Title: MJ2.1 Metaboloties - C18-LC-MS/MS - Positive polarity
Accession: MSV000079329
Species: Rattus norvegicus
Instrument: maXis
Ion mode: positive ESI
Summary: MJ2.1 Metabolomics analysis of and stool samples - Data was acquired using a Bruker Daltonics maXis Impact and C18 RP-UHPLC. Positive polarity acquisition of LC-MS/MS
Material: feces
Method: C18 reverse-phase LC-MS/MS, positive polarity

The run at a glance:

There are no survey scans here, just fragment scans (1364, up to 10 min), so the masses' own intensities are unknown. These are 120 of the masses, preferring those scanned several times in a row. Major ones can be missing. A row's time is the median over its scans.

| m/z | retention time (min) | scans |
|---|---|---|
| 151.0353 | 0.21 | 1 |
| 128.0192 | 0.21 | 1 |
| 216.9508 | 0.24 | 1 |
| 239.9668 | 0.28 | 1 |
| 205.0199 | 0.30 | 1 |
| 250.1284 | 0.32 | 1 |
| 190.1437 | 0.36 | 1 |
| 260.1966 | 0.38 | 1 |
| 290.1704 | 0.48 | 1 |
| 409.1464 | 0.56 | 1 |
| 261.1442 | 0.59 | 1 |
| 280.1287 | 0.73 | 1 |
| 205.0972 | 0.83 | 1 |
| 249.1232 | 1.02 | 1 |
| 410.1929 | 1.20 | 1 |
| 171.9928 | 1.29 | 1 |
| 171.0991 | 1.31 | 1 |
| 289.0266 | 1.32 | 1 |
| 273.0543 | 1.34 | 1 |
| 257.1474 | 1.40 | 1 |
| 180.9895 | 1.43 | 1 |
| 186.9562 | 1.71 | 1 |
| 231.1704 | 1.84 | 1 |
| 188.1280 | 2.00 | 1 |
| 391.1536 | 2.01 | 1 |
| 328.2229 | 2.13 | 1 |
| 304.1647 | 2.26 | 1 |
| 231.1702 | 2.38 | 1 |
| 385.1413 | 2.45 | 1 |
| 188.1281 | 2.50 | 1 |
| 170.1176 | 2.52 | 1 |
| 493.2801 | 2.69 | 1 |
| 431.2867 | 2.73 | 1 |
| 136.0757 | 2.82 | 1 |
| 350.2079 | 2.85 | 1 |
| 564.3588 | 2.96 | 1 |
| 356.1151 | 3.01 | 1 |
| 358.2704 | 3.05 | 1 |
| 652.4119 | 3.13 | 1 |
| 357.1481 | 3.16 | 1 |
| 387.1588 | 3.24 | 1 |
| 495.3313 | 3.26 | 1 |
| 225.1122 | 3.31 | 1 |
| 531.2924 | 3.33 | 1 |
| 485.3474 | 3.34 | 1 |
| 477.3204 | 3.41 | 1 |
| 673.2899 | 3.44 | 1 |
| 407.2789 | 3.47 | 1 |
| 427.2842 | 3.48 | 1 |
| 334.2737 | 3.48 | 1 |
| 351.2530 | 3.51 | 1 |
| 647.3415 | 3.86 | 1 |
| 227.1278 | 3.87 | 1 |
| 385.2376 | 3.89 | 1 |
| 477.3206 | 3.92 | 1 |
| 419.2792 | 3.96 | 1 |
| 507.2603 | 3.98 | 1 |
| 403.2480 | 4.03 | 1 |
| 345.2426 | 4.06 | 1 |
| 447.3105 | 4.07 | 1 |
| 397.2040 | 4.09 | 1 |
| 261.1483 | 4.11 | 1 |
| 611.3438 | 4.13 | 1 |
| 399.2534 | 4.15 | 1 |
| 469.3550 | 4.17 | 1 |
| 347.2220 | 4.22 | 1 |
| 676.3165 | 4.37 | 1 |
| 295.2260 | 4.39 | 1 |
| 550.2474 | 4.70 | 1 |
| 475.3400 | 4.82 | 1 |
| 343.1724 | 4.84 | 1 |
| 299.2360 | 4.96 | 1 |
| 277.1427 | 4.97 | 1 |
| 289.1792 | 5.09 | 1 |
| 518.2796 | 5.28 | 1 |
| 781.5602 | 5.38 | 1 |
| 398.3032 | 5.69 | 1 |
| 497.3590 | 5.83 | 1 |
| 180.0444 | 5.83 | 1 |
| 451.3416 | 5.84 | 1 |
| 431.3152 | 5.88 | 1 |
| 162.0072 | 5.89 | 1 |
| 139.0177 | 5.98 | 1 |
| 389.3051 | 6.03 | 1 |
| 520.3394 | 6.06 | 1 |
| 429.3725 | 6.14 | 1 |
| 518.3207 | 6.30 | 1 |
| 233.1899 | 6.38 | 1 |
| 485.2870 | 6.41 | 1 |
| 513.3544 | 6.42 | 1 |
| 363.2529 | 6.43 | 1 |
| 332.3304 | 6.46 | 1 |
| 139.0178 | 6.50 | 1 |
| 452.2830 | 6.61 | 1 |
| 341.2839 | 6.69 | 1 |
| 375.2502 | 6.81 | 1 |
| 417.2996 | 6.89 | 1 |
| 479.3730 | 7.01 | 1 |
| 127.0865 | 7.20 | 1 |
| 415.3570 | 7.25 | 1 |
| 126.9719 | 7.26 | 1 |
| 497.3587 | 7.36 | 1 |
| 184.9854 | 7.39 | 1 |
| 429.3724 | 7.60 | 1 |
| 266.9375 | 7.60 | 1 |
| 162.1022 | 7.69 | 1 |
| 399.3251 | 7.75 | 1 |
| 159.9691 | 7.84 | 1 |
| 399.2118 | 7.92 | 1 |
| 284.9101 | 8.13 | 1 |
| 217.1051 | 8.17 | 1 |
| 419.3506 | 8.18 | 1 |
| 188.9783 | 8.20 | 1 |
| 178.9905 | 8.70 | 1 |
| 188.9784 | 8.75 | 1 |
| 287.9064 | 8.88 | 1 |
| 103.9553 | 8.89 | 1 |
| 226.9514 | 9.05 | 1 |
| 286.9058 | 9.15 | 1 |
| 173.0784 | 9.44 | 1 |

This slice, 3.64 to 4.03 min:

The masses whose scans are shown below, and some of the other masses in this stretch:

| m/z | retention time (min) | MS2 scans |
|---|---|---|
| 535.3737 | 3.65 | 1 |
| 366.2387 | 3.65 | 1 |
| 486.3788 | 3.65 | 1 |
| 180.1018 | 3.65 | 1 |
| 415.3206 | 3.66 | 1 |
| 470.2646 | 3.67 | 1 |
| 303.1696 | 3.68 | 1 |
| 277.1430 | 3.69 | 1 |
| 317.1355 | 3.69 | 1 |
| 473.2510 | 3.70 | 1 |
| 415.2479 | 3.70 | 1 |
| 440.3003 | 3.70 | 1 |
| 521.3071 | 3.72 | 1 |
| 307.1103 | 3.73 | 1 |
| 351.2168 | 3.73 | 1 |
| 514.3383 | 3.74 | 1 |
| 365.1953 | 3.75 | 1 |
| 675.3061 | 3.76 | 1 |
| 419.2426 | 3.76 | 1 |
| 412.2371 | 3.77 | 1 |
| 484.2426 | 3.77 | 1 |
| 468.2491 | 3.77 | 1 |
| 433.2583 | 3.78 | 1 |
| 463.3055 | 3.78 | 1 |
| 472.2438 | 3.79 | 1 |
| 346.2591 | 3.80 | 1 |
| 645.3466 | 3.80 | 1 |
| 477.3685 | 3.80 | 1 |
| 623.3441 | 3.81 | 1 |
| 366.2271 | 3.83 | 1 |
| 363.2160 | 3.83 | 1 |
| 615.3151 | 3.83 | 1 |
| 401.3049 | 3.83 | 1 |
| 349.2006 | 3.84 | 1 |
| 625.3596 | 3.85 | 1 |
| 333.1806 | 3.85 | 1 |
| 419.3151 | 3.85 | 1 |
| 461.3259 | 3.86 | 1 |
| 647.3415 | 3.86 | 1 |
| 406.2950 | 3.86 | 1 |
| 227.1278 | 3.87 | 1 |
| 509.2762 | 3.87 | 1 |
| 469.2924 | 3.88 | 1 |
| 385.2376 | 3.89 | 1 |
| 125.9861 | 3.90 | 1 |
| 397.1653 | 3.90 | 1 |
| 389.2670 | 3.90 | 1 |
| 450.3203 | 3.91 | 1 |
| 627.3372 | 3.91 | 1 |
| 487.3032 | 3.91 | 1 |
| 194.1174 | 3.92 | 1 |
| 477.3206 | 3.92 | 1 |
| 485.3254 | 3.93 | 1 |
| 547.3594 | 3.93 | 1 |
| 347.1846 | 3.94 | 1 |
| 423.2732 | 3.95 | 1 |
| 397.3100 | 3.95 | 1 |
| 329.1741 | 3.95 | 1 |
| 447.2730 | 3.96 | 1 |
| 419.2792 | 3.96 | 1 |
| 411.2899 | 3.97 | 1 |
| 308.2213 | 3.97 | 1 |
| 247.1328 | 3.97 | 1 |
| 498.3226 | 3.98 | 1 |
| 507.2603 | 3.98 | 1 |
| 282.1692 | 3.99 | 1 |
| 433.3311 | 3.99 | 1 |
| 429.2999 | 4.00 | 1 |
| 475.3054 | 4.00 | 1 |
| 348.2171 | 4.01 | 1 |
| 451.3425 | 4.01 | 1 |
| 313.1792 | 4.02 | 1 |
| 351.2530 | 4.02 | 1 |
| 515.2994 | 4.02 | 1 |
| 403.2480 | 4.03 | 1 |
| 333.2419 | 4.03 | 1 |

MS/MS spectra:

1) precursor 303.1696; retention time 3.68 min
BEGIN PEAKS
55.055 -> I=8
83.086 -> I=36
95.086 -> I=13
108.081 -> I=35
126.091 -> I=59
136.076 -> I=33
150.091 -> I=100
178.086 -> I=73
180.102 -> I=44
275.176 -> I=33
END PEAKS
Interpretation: Composition C17H23N2O3+; not identified further.
Assigned peaks:
- 275.176 C16H23N2O2+ loss of CO
- 180.102 C10H14NO2+ loss of C7H9NO
- 178.086 C10H12NO2+ loss of C7H11NO
- 150.091 C9H12NO+ loss of C8H11NO2
- 136.076 C8H10NO+ loss of C9H13NO2
- 126.091 C7H12NO+ loss of C10H11NO2
- 108.081 C7H10N+ loss of C10H13NO3
- 95.086 C7H11+
- 83.086 C6H11+
- 55.055 C4H7+

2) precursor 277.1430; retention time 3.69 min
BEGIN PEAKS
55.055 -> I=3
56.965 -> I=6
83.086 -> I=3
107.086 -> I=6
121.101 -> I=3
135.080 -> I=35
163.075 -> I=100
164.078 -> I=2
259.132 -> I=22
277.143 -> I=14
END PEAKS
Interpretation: Composition C16H21O4+; not identified further.
Assigned peaks:
- 277.143 C16H21O4+ precursor
- 259.132 C16H19O3+ loss of H2O
- 163.075 C10H11O2+ loss of C6H10O2
- 135.080 C9H11O+ loss of C7H10O3
- 107.086 C8H11+ loss of C8H10O4

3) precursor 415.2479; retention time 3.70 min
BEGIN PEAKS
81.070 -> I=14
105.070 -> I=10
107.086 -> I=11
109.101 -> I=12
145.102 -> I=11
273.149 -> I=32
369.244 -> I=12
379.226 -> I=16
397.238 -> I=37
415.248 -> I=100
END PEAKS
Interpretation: Composition C25H35O5+; not identified further.
Assigned peaks:
- 415.248 C25H35O5+ precursor
- 397.238 C25H33O4+ loss of H2O
- 379.226 C25H31O3+ loss of 2 H2O
- 369.244 C24H33O3+ loss of CH2O2
- 273.149 C17H21O3+ loss of C8H14O2
- 145.102 C11H13+
- 109.101 C8H13+
- 107.086 C8H11+
- 105.070 C8H9+
- 81.070 C6H9+

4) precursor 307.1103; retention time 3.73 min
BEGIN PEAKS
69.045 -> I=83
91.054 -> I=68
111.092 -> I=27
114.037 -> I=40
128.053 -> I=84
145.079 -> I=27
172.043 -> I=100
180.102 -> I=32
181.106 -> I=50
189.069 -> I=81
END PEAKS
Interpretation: By mass alone: 111.092 C6H11N2+, 91.054 C7H7+, 69.045 C3H5N2+. Tentative formulas, best first: C15H19N2O3S+ 0.39.

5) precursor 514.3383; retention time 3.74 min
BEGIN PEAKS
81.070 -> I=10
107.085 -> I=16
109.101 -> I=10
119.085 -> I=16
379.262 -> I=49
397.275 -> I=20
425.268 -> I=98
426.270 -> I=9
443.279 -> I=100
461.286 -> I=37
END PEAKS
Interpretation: C27H48NO8+; most likely C27H44O8 as [M+NH4]+. No structure assigned. Class: Steroids and steroid derivatives.
Assigned peaks:
- 443.279 C27H39O5+
- 425.268 C27H37O4+
- 397.275 C26H37O3+
- 379.262 C26H35O2+
- 119.085 C9H11+
- 109.101 C8H13+
- 107.085 C8H11+
- 81.070 C6H9+

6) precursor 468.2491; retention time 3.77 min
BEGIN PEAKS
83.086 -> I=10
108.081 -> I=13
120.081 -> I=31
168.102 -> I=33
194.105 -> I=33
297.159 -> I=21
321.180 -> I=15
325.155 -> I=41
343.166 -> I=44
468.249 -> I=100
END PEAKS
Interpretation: Best ion formula, uncertain: C26H34N3O5+.
Assigned peaks:
- 468.249 C26H34N3O5+ precursor
- 343.166 C19H23N2O4+ loss of C7H11NO
- 325.155 C19H21N2O3+ loss of C7H13NO2
- 321.180 C17H25N2O4+ loss of C9H9NO
- 297.159 C18H21N2O2+ loss of C8H13NO3
- 194.105 C10H14N2O2+•
- 168.102 C9H14NO2+
- 120.081 C8H10N+
- 108.081 C7H10N+
- 83.086 C6H11+

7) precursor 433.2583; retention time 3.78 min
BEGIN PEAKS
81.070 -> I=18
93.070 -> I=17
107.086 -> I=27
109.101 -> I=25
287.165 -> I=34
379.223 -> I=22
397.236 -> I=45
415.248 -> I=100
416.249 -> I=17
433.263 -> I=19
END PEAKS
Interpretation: Composition C25H37O6+; not identified further.
Assigned peaks:
- 433.263 C25H37O6+ precursor
- 415.248 C25H35O5+ loss of H2O
- 397.236 C25H33O4+ loss of 2 H2O
- 287.165 C18H23O3+ loss of C7H14O3
- 109.101 C8H13+
- 107.086 C8H11+
- 93.070 C7H9+
- 81.070 C6H9+

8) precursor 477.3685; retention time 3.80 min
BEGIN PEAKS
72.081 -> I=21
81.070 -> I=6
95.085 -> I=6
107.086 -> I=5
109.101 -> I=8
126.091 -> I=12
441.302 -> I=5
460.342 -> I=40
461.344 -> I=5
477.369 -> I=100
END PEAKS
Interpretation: Composition C28H49N2O4+; not identified further. Class: Steroids and steroid derivatives.
Assigned peaks:
- 477.369 C28H49N2O4+ precursor
- 460.342 C28H46NO4+ loss of NH3
- 126.091 C7H12NO+
- 109.101 C8H13+
- 107.086 C8H11+
- 95.085 C7H11+
- 81.070 C6H9+
- 72.081 C4H10N+

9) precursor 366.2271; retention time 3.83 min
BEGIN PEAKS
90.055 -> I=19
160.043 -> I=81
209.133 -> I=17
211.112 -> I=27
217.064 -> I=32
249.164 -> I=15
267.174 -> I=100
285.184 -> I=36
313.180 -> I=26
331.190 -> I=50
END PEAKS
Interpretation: Composition C20H32NO5+; not identified further.
Assigned peaks:
- 331.190 C20H27O4+ loss of H2O + NH3
- 313.180 C20H25O3+ loss of 2 H2O + NH3
- 285.184 C19H25O2+
- 267.174 C19H23O+
- 249.164 C19H21+

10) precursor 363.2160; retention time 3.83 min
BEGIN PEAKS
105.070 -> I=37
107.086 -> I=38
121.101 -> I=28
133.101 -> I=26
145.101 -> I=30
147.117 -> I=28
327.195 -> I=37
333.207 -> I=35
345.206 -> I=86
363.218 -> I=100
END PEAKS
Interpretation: Composition C21H31O5+; not identified further.
Assigned peaks:
- 363.218 C21H31O5+ precursor
- 345.206 C21H29O4+ loss of H2O
- 333.207 C20H29O4+ loss of CH2O
- 327.195 C21H27O3+ loss of 2 H2O
- 147.117 C11H15+
- 145.101 C11H13+
- 133.101 C10H13+
- 121.101 C9H13+
- 107.086 C8H11+
- 105.070 C8H9+

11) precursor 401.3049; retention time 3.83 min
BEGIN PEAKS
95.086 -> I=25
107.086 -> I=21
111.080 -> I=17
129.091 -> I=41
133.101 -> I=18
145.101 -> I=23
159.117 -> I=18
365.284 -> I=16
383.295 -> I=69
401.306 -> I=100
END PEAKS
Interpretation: Composition C26H41O3+; not identified further. Class: Steroids and steroid derivatives.
Assigned peaks:
- 401.306 C26H41O3+ precursor
- 383.295 C26H39O2+ loss of H2O
- 365.284 C26H37O+ loss of 2 H2O
- 159.117 C12H15+
- 145.101 C11H13+
- 133.101 C10H13+
- 129.091 C7H13O2+
- 111.080 C7H11O+
- 107.086 C8H11+
- 95.086 C7H11+

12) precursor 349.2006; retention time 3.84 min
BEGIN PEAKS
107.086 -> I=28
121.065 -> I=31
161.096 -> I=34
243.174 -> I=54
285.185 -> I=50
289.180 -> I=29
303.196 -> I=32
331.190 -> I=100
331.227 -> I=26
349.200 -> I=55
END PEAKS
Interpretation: Composition C20H29O5+; not identified further.
Assigned peaks:
- 349.200 C20H29O5+ precursor
- 331.190 C20H27O4+ loss of H2O
- 303.196 C19H27O3+ loss of CH2O2
- 289.180 C18H25O3+ loss of C2H4O2
- 285.185 C19H25O2+ loss of CH2O2 + H2O
- 243.174 C17H23O+ loss of C3H6O4
- 161.096 C11H13O+ loss of C9H16O4
- 121.065 C8H9O+
- 107.086 C8H11+

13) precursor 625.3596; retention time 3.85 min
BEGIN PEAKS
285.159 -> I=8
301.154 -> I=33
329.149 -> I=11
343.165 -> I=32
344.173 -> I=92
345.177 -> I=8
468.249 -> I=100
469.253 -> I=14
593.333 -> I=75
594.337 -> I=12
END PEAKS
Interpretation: C34H49N4O7+; most likely C34H48N4O7 as [M+H]+. No structure assigned. Class: Tetrapyrroles and derivatives.
Assigned peaks:
- 593.333 C33H45N4O6+ loss of CH4O
- 468.249 C26H34N3O5+ loss of C8H15NO2
- 344.173 C19H24N2O4+•
- 343.165 C19H23N2O4+
- 329.149 C18H21N2O4+
- 301.154 C17H21N2O3+
- 285.159 C17H21N2O2+

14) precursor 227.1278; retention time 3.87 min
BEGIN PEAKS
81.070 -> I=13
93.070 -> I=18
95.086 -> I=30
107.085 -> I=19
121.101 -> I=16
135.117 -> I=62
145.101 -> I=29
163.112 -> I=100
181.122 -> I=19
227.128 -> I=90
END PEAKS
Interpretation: Composition C12H19O4+; not identified further.
Assigned peaks:
- 227.128 C12H19O4+ precursor
- 181.122 C11H17O2+ loss of CH2O2
- 163.112 C11H15O+ loss of CH2O2 + H2O
- 145.101 C11H13+
- 135.117 C10H15+ loss of C2H4O4
- 121.101 C9H13+ loss of C3H6O4
- 107.085 C8H11+ loss of C4H8O4
- 95.086 C7H11+ loss of C5H8O4
- 93.070 C7H9+ loss of C5H10O4
- 81.070 C6H9+ loss of C6H10O4

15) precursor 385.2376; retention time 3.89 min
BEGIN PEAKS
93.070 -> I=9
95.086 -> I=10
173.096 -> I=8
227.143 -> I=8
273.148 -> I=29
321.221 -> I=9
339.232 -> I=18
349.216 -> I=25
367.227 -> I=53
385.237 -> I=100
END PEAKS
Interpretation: Composition C24H33O4+; not identified further. Class: Steroids and steroid derivatives.
Assigned peaks:
- 385.237 C24H33O4+ precursor
- 367.227 C24H31O3+ loss of H2O
- 349.216 C24H29O2+ loss of 2 H2O
- 339.232 C23H31O2+ loss of CH2O2
- 321.221 C23H29O+ loss of CH2O2 + H2O
- 273.148 C17H21O3+ loss of C7H12O
- 227.143 C16H19O+ loss of C8H14O3
- 173.096 C12H13O+
- 95.086 C7H11+
- 93.070 C7H9+

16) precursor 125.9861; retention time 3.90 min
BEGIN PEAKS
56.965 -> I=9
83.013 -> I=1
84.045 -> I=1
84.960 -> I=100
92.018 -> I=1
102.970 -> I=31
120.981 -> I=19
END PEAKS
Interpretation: Likely calcium adduct ion: CaC3H4NO2+.

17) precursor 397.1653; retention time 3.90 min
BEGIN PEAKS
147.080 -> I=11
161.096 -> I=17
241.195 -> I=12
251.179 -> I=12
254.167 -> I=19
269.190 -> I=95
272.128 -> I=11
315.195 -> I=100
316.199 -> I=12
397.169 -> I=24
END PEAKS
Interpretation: Not annotated.

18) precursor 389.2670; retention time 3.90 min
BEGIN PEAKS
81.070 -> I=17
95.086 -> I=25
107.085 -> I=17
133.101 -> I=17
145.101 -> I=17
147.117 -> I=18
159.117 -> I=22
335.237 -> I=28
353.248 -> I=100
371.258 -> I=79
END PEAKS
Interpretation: Composition C24H37O4+; not identified further. Class: Steroids and steroid derivatives.
Assigned peaks:
- 371.258 C24H35O3+ loss of H2O
- 353.248 C24H33O2+ loss of 2 H2O
- 335.237 C24H31O+ loss of 3 H2O
- 159.117 C12H15+
- 147.117 C11H15+
- 145.101 C11H13+
- 133.101 C10H13+
- 107.085 C8H11+
- 95.086 C7H11+
- 81.070 C6H9+

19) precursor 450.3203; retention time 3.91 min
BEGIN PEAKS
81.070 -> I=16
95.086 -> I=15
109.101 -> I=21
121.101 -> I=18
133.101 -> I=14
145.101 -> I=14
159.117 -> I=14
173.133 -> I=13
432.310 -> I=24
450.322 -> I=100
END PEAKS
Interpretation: Composition C26H44NO5+; not identified further.
Assigned peaks:
- 450.322 C26H44NO5+ precursor
- 432.310 C26H42NO4+ loss of H2O
- 173.133 C13H17+
- 159.117 C12H15+
- 145.101 C11H13+
- 133.101 C10H13+
- 121.101 C9H13+
- 109.101 C8H13+
- 95.086 C7H11+
- 81.070 C6H9+

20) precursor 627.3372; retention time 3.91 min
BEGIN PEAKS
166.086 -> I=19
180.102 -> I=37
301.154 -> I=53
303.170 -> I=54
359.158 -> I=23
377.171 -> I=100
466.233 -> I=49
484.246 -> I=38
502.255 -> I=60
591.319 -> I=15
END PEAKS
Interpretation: C33H47N4O8+; most likely C33H46N4O8 as [M+H]+. No structure assigned. Class: Tetrapyrroles and derivatives.
Assigned peaks:
- 591.319 C33H43N4O6+ loss of 2 H2O
- 502.255 C26H36N3O7+ loss of C7H11NO
- 466.233 C26H32N3O5+ loss of C7H15NO3
- 377.171 C19H25N2O6+
- 303.170 C17H23N2O3+
- 301.154 C17H21N2O3+
- 180.102 C10H14NO2+
- 166.086 C9H12NO2+

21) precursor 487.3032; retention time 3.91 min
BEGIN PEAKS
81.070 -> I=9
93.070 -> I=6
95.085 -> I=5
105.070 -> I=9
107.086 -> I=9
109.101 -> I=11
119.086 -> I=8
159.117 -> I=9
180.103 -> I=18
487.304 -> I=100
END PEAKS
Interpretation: C27H44NaO6+; most likely C27H44O6 as [M+Na]+. No structure assigned. This scan alone may not settle the call.
Assigned peaks:
- 487.304 C27H44NaO6+ precursor
- 159.117 C12H15+
- 119.086 C9H11+
- 109.101 C8H13+
- 107.086 C8H11+
- 105.070 C8H9+
- 95.085 C7H11+
- 93.070 C7H9+
- 81.070 C6H9+
Ranked candidates for C27H44O6 [M+Na]+:
- Ecdysone, CC(C(O)CCC(C)(C)O)C1CCC2(O)C3=CC(=O)C4CC(O)C(O)CC4(C)C3CCC12C, p=0.17
- Ponasterone A, CC(C)CCC(O)C(C)(O)C1CCC2(O)C3=CC(=O)C4CC(O)C(O)CC4(C)C3CCC12C, p=0.08
- CC(C)(O)CCC(O)C(C)(O)C1CCC2C3=CC(=O)C4CC(O)C(O)CC4(C)C3CCC21C, p=0.06
- 2-Deoxy-20-hydroxyecdysone, CC(C)(O)CCC(O)C(C)(O)C1CCC2(O)C3=CC(=O)C4CC(O)CCC4(C)C3CCC12C, p=0.04
- other, p=0.65

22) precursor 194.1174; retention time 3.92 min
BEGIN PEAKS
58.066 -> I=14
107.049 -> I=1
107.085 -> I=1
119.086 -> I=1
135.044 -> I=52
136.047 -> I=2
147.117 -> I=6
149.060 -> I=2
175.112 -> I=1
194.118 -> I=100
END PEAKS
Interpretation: [M]+ of C11H16NO2; best candidate, uncertain: (4-carboxyphenyl)methyl-trimethylazanium, C[N+](C)(C)Cc1ccc(C(=O)O)cc1.
Assigned peaks:
- 194.118 C11H16NO2+ precursor
- 135.044 C8H7O2+ loss of C3H9N
- 58.066 C3H8N+ loss of C8H8O2
Ranked candidates for C11H16NO2 [M]+:
- (4-carboxyphenyl)methyl-trimethylazanium, C[N+](C)(C)Cc1ccc(C(=O)O)cc1, p=0.56
- (3-carboxyphenyl)methyl-trimethylazanium, C[N+](C)(C)Cc1cccc(C(=O)O)c1, p=0.06
- other, p=0.38

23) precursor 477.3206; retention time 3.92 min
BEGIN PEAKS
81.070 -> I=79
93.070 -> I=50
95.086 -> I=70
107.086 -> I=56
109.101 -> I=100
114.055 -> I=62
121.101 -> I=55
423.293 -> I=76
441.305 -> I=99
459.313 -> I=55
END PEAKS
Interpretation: By mass alone: 121.101 C9H13+, 114.055 C5H8NO2+, 109.101 C8H13+, 107.086 C8H11+, 95.086 C7H11+, 93.070 C7H9+, 81.070 C6H9+.

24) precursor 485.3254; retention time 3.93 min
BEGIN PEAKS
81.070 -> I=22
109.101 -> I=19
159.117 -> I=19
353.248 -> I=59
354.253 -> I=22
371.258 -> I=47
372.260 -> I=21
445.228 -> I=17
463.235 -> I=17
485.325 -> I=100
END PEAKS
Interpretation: Best ion formula, uncertain: C30H45O5+.
Assigned peaks:
- 485.325 C30H45O5+ precursor
- 371.258 C24H35O3+ loss of C6H10O2
- 353.248 C24H33O2+ loss of C6H12O3
- 159.117 C12H15+
- 109.101 C8H13+
- 81.070 C6H9+

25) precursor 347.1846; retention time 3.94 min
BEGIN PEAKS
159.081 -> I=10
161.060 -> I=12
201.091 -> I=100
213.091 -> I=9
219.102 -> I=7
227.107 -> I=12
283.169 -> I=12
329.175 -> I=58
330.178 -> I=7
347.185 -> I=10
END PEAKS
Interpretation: Composition C20H27O5+; not identified further. Class: Prenol lipids.
Assigned peaks:
- 347.185 C20H27O5+ precursor
- 329.175 C20H25O4+ loss of H2O
- 283.169 C19H23O2+ loss of CH2O2 + H2O
- 227.107 C15H15O2+ loss of C5H12O3
- 219.102 C13H15O3+ loss of C7H12O2
- 213.091 C14H13O2+ loss of C6H14O3
- 201.091 C13H13O2+ loss of C7H14O3
- 161.060 C10H9O2+ loss of C10H18O3
- 159.081 C11H11O+ loss of C9H16O4

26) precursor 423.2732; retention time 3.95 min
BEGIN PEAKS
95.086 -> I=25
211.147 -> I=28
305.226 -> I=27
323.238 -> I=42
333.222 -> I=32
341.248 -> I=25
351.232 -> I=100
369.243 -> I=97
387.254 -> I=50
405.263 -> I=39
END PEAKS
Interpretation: Composition C24H39O6+; not identified further. Class: Steroids and steroid derivatives.
Assigned peaks:
- 405.263 C24H37O5+ loss of H2O
- 387.254 C24H35O4+ loss of 2 H2O
- 369.243 C24H33O3+ loss of 3 H2O
- 351.232 C24H31O2+
- 341.248 C23H33O2+
- 333.222 C24H29O+
- 323.238 C23H31O+
- 305.226 C23H29+
- 211.147 C16H19+
- 95.086 C7H11+

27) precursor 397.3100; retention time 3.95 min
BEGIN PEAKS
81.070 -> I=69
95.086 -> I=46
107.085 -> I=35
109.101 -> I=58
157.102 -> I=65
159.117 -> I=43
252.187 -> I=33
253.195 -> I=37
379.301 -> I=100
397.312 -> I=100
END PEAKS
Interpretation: Composition C27H41O2+; not identified further. Class: Steroids and steroid derivatives.
Assigned peaks:
- 397.312 C27H41O2+ precursor
- 379.301 C27H39O+ loss of H2O
- 253.195 C19H25+ loss of C8H16O2
- 252.187 C19H24+•
- 159.117 C12H15+
- 157.102 C12H13+
- 109.101 C8H13+
- 107.085 C8H11+
- 95.086 C7H11+
- 81.070 C6H9+

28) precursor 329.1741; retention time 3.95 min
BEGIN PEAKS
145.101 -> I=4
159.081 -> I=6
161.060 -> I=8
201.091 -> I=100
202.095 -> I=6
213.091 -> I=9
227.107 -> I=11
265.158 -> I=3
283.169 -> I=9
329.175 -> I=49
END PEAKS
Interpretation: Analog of 1,4a-dimethyl-9-oxo-7-propan-2-yl-3,4,10,10a-tetrahydro-2H-phenanthrene-1-carboxylic acid (CC(C)c1ccc2c(c1)C(=O)CC1C(C)(C(=O)O)CCCC21C); mass difference +13.9793, +O -H2. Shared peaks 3, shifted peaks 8. Likely C20H24O4, observed as [M+H]+. Most simply CH2 oxidized to a carbonyl, position undetermined. The scaffold is a hypothesis.
Assigned peaks:
- 329.175 C20H25O4+ precursor
- 283.169 C19H23O2+ loss of CH2O2
- 265.158 C19H21O+ loss of CH2O2 + H2O
- 227.107 C15H15O2+ loss of C5H10O2
- 213.091 C14H13O2+ loss of C6H12O2
- 201.091 C13H13O2+ loss of C7H12O2
- 161.060 C10H9O2+ loss of C10H16O2

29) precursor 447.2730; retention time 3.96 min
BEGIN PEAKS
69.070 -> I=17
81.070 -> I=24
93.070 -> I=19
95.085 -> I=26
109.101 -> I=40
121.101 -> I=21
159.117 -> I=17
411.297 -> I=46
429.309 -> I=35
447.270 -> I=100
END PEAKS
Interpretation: Mass differences fit HCl to 411.297. By mass alone: 159.117 C12H15+, 121.101 C9H13+, 109.101 C8H13+, 95.085 C7H11+, 93.070 C7H9+, 81.070 C6H9+, 69.070 C5H9+.

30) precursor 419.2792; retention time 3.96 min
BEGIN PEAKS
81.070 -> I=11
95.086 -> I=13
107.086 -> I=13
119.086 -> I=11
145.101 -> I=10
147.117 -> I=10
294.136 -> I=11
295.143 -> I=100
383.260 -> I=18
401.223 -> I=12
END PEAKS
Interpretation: Best ion formula, uncertain: C25H39O5+. Much of the strong signal is not assigned to this ion.

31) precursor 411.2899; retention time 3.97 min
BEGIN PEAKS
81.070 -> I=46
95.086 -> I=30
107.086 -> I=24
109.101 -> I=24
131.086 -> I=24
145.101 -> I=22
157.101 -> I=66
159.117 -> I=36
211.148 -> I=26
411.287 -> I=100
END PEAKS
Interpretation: Composition C27H39O3+; not identified further.
Assigned peaks:
- 411.287 C27H39O3+ precursor
- 211.148 C16H19+
- 159.117 C12H15+
- 157.101 C12H13+
- 145.101 C11H13+
- 131.086 C10H11+
- 109.101 C8H13+
- 107.086 C8H11+
- 95.086 C7H11+
- 81.070 C6H9+

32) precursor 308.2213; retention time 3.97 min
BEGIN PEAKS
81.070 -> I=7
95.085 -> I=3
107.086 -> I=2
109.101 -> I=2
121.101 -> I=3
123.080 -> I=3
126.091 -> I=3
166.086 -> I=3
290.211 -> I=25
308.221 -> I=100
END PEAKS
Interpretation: Composition C18H30NO3+; not identified further.
Assigned peaks:
- 308.221 C18H30NO3+ precursor
- 290.211 C18H28NO2+ loss of H2O
- 166.086 C9H12NO2+ loss of C9H18O
- 126.091 C7H12NO+ loss of C11H18O2
- 123.080 C8H11O+ loss of C10H19NO2
- 121.101 C9H13+ loss of C9H17NO3
- 109.101 C8H13+ loss of C10H17NO3
- 107.086 C8H11+
- 95.085 C7H11+
- 81.070 C6H9+

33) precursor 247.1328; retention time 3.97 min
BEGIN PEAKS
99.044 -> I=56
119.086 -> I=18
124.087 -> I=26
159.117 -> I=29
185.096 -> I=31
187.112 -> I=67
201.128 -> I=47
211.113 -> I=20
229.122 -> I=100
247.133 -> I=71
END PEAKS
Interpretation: Composition C15H19O3+; not identified further.
Assigned peaks:
- 247.133 C15H19O3+ precursor
- 229.122 C15H17O2+ loss of H2O
- 211.113 C15H15O+ loss of 2 H2O
- 201.128 C14H17O+ loss of CH2O2
- 187.112 C13H15O+ loss of C2H4O2
- 185.096 C13H13O+ loss of C2H6O2
- 159.117 C12H15+ loss of C3H4O3
- 119.086 C9H11+ loss of C6H8O3
- 99.044 C5H7O2+ loss of C10H12O

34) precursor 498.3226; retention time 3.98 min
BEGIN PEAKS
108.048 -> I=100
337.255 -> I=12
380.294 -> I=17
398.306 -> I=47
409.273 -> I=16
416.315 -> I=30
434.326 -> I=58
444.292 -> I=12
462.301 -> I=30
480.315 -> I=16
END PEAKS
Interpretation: C27H48NO5S+; most likely C27H47NO5S as [M+H]+. No structure assigned. Class: Steroids and steroid derivatives.
Assigned peaks:
- 480.315 C27H46NO4S+ loss of H2O
- 462.301 C27H44NO3S+ loss of 2 H2O
- 444.292 C27H42NO2S+ loss of 3 H2O
- 434.326 C26H44NO4+ loss of CH4OS
- 416.315 C26H42NO3+
- 398.306 C26H40NO2+
- 380.294 C26H38NO+
- 337.255 C21H37OS+ loss of C6H11NO4
- 108.048 C3H10NOS+
Ranked candidates for C27H47NO5S [M+H]+:
- CC(CCC(=O)NCCS(C)=O)C1CCC2C3C(O)CC4CC(O)CCC4(C)C3CC(O)C12C, p=0.19
- CC(CCC(=O)NCCS(C)=O)C1CCC2C3C(O)C(O)C4CC(O)CCC4(C)C3CCC12C (in silico), p=0.11
- other, p=0.70

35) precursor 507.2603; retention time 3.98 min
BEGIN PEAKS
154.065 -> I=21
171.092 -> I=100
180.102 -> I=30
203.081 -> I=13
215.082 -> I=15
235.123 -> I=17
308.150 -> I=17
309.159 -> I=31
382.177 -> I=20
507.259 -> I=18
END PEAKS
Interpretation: Best ion formula, uncertain: C28H35N4O5+.
Assigned peaks:
- 507.259 C28H35N4O5+ precursor
- 382.177 C21H24N3O4+ loss of C7H11NO
- 309.159 C19H21N2O2+ loss of C9H14N2O3
- 308.150 C16H22NO5+ loss of C12H13N3
- 235.123 C16H15N2+
- 215.082 C12H11N2O2+
- 203.081 C11H11N2O2+
- 180.102 C10H14NO2+
- 171.092 C11H11N2+
- 154.065 C11H8N+

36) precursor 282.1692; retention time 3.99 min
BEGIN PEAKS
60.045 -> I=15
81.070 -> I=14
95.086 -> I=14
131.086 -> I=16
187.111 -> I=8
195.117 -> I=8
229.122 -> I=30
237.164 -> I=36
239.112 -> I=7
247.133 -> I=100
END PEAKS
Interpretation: C15H24NO4+; most likely C15H20O4 as [M+NH4]+. No structure assigned.
Assigned peaks:
- 247.133 C15H19O3+ loss of H2O + NH3
- 229.122 C15H17O2+ loss of 2 H2O + NH3
- 187.111 C13H15O+
- 131.086 C10H11+ loss of C5H13NO4
- 95.086 C7H11+ loss of C8H13NO4
- 81.070 C6H9+

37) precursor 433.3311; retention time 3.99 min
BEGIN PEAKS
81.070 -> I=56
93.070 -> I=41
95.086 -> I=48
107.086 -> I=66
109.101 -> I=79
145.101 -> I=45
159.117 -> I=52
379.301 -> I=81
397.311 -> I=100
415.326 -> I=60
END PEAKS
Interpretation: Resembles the [M+H-H2O]+ spectrum of 2alpha,3beta,12alpha,21,24(R),25-Hexahydroxylanost-8-ene (CC(C)(O)C(O)CCC(CO)C1CCC2(C)C3=C(CC(O)C12C)C1(C)CC(O)C(O)C(C)(C)C1CC3, m/z 491.3731); the precursor differs by -C3H6O. 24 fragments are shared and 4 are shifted. Ion formula C27H45O4+. The link is tentative.
Assigned peaks:
- 397.311 C27H41O2+ loss of 2 H2O
- 379.301 C27H39O+ loss of 3 H2O
- 159.117 C12H15+
- 145.101 C11H13+
- 109.101 C8H13+
- 107.086 C8H11+
- 95.086 C7H11+
- 93.070 C7H9+
- 81.070 C6H9+

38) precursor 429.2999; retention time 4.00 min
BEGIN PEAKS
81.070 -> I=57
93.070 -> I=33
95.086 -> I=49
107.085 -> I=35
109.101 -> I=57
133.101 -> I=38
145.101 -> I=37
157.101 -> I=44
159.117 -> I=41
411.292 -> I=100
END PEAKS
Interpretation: Composition C27H41O4+; not identified further.
Assigned peaks:
- 159.117 C12H15+
- 157.101 C12H13+
- 145.101 C11H13+
- 133.101 C10H13+
- 109.101 C8H13+
- 107.085 C8H11+
- 95.086 C7H11+
- 93.070 C7H9+
- 81.070 C6H9+

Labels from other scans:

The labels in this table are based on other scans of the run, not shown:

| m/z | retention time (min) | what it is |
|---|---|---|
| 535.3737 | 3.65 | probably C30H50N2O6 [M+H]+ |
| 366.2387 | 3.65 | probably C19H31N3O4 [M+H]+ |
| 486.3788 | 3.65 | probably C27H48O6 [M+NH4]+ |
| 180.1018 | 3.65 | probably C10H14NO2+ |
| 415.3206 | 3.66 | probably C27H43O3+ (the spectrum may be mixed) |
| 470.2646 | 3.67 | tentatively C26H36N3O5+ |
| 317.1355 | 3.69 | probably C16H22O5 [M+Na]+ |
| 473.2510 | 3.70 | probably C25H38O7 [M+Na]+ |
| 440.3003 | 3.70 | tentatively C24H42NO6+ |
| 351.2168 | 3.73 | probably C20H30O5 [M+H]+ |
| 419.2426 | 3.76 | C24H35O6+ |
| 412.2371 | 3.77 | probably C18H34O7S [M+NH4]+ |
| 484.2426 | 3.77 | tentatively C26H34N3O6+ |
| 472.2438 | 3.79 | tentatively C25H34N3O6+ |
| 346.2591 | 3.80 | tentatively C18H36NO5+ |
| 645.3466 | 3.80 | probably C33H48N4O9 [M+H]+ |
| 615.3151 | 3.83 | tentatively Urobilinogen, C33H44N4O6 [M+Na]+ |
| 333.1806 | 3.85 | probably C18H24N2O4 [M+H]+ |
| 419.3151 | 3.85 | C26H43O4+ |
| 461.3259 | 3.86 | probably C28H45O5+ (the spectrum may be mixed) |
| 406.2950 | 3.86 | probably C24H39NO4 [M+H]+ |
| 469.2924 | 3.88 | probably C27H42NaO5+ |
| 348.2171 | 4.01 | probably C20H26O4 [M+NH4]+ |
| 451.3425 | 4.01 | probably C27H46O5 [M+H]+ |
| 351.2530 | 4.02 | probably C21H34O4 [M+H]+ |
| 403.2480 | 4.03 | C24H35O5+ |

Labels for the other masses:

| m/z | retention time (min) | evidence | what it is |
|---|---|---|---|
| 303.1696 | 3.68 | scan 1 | C17H23N2O3+ |
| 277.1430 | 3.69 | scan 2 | C16H21O4+ |
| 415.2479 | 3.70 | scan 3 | C25H35O5+ |
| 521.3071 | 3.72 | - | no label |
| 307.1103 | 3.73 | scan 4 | no label |
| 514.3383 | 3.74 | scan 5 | probably C27H44O8 [M+NH4]+ |
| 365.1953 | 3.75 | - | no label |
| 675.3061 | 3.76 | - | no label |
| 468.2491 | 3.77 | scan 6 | tentatively C26H34N3O5+ |
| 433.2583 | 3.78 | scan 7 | C25H37O6+ |
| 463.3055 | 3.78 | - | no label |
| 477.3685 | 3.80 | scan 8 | C28H49N2O4+ |
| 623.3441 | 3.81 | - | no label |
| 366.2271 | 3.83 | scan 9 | C20H32NO5+ |
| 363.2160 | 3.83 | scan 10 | C21H31O5+ |
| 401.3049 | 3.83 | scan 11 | C26H41O3+ |
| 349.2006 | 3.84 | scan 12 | C20H29O5+ |
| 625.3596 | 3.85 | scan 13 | probably C34H48N4O7 [M+H]+ |
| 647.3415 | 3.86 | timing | probably [M+Na]+ of the molecule that gives 625.3596 (C34H48N4O7) |
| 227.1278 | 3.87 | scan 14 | C12H19O4+ |
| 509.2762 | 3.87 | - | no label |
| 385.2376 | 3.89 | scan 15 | C24H33O4+ |
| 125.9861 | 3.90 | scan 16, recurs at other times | probably a calcium adduct ion (perhaps background, or a peak's tail) |
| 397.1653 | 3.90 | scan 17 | no label |
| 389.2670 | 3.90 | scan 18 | C24H37O4+ |
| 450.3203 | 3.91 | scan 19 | C26H44NO5+ |
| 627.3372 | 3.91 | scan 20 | probably C33H46N4O8 [M+H]+ |
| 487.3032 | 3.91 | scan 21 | probably C27H44O6 [M+Na]+ |
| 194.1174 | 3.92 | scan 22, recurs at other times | tentatively (4-carboxyphenyl)methyl-trimethylazanium, C11H16NO2 [M]+, usually a lab contaminant (perhaps background, or a peak's tail) |
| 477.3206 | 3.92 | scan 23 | no label |
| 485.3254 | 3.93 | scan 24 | tentatively C30H45O5+ |
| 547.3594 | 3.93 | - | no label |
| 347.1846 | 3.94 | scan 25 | C20H27O5+ |
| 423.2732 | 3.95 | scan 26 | C24H39O6+ |
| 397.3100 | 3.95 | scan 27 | C27H41O2+ |
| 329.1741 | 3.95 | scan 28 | probably C20H24O4 [M+H]+ |
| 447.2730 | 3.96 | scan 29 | no label |
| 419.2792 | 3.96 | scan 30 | tentatively C25H39O5+ (the spectrum may be mixed) |
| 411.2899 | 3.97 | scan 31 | C27H39O3+ |
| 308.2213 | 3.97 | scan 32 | C18H30NO3+ |
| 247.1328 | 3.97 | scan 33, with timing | probably [M+H-H2O]+ of the molecule that gives 282.1692 (C15H20O4) |
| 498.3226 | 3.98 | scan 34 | probably C27H47NO5S [M+H]+ |
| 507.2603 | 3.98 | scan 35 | tentatively C28H35N4O5+ |
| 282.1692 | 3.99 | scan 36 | probably C15H20O4 [M+NH4]+ |
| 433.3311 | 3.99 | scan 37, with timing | probably [M+H-H2O]+ of the molecule that gives 451.3425 (C27H46O5) |
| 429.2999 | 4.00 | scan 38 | C27H41O4+ |
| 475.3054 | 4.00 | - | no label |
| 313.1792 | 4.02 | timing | probably [M+H-H2O]+ of the molecule that gives 348.2171 (C20H26O4) |
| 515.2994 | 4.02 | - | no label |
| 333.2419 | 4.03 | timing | probably [M+H-H2O]+ of the molecule that gives 351.2530 (C21H34O4) |

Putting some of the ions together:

- At 3.85 min, 2 masses probably come from one molecule, C34H48N4O7: 625.3596 [M+H]+ and 647.3415 [M+Na]+.
- At 3.99 min, 2 masses probably come from one molecule, C15H20O4: 282.1692 [M+NH4]+ and 247.1328 [M+H-H2O]+.
- At 4.01 min, 2 masses probably come from one molecule, C20H26O4: 348.2171 [M+NH4]+ and 313.1792 [M+H-H2O]+.
- At 4.01 min, 2 masses probably come from one molecule, C27H46O5: 451.3425 [M+H]+ and 433.3311 [M+H-H2O]+.
- At 4.02 min, 2 masses probably come from one molecule, C21H34O4: 351.2530 [M+H]+ and 333.2419 [M+H-H2O]+.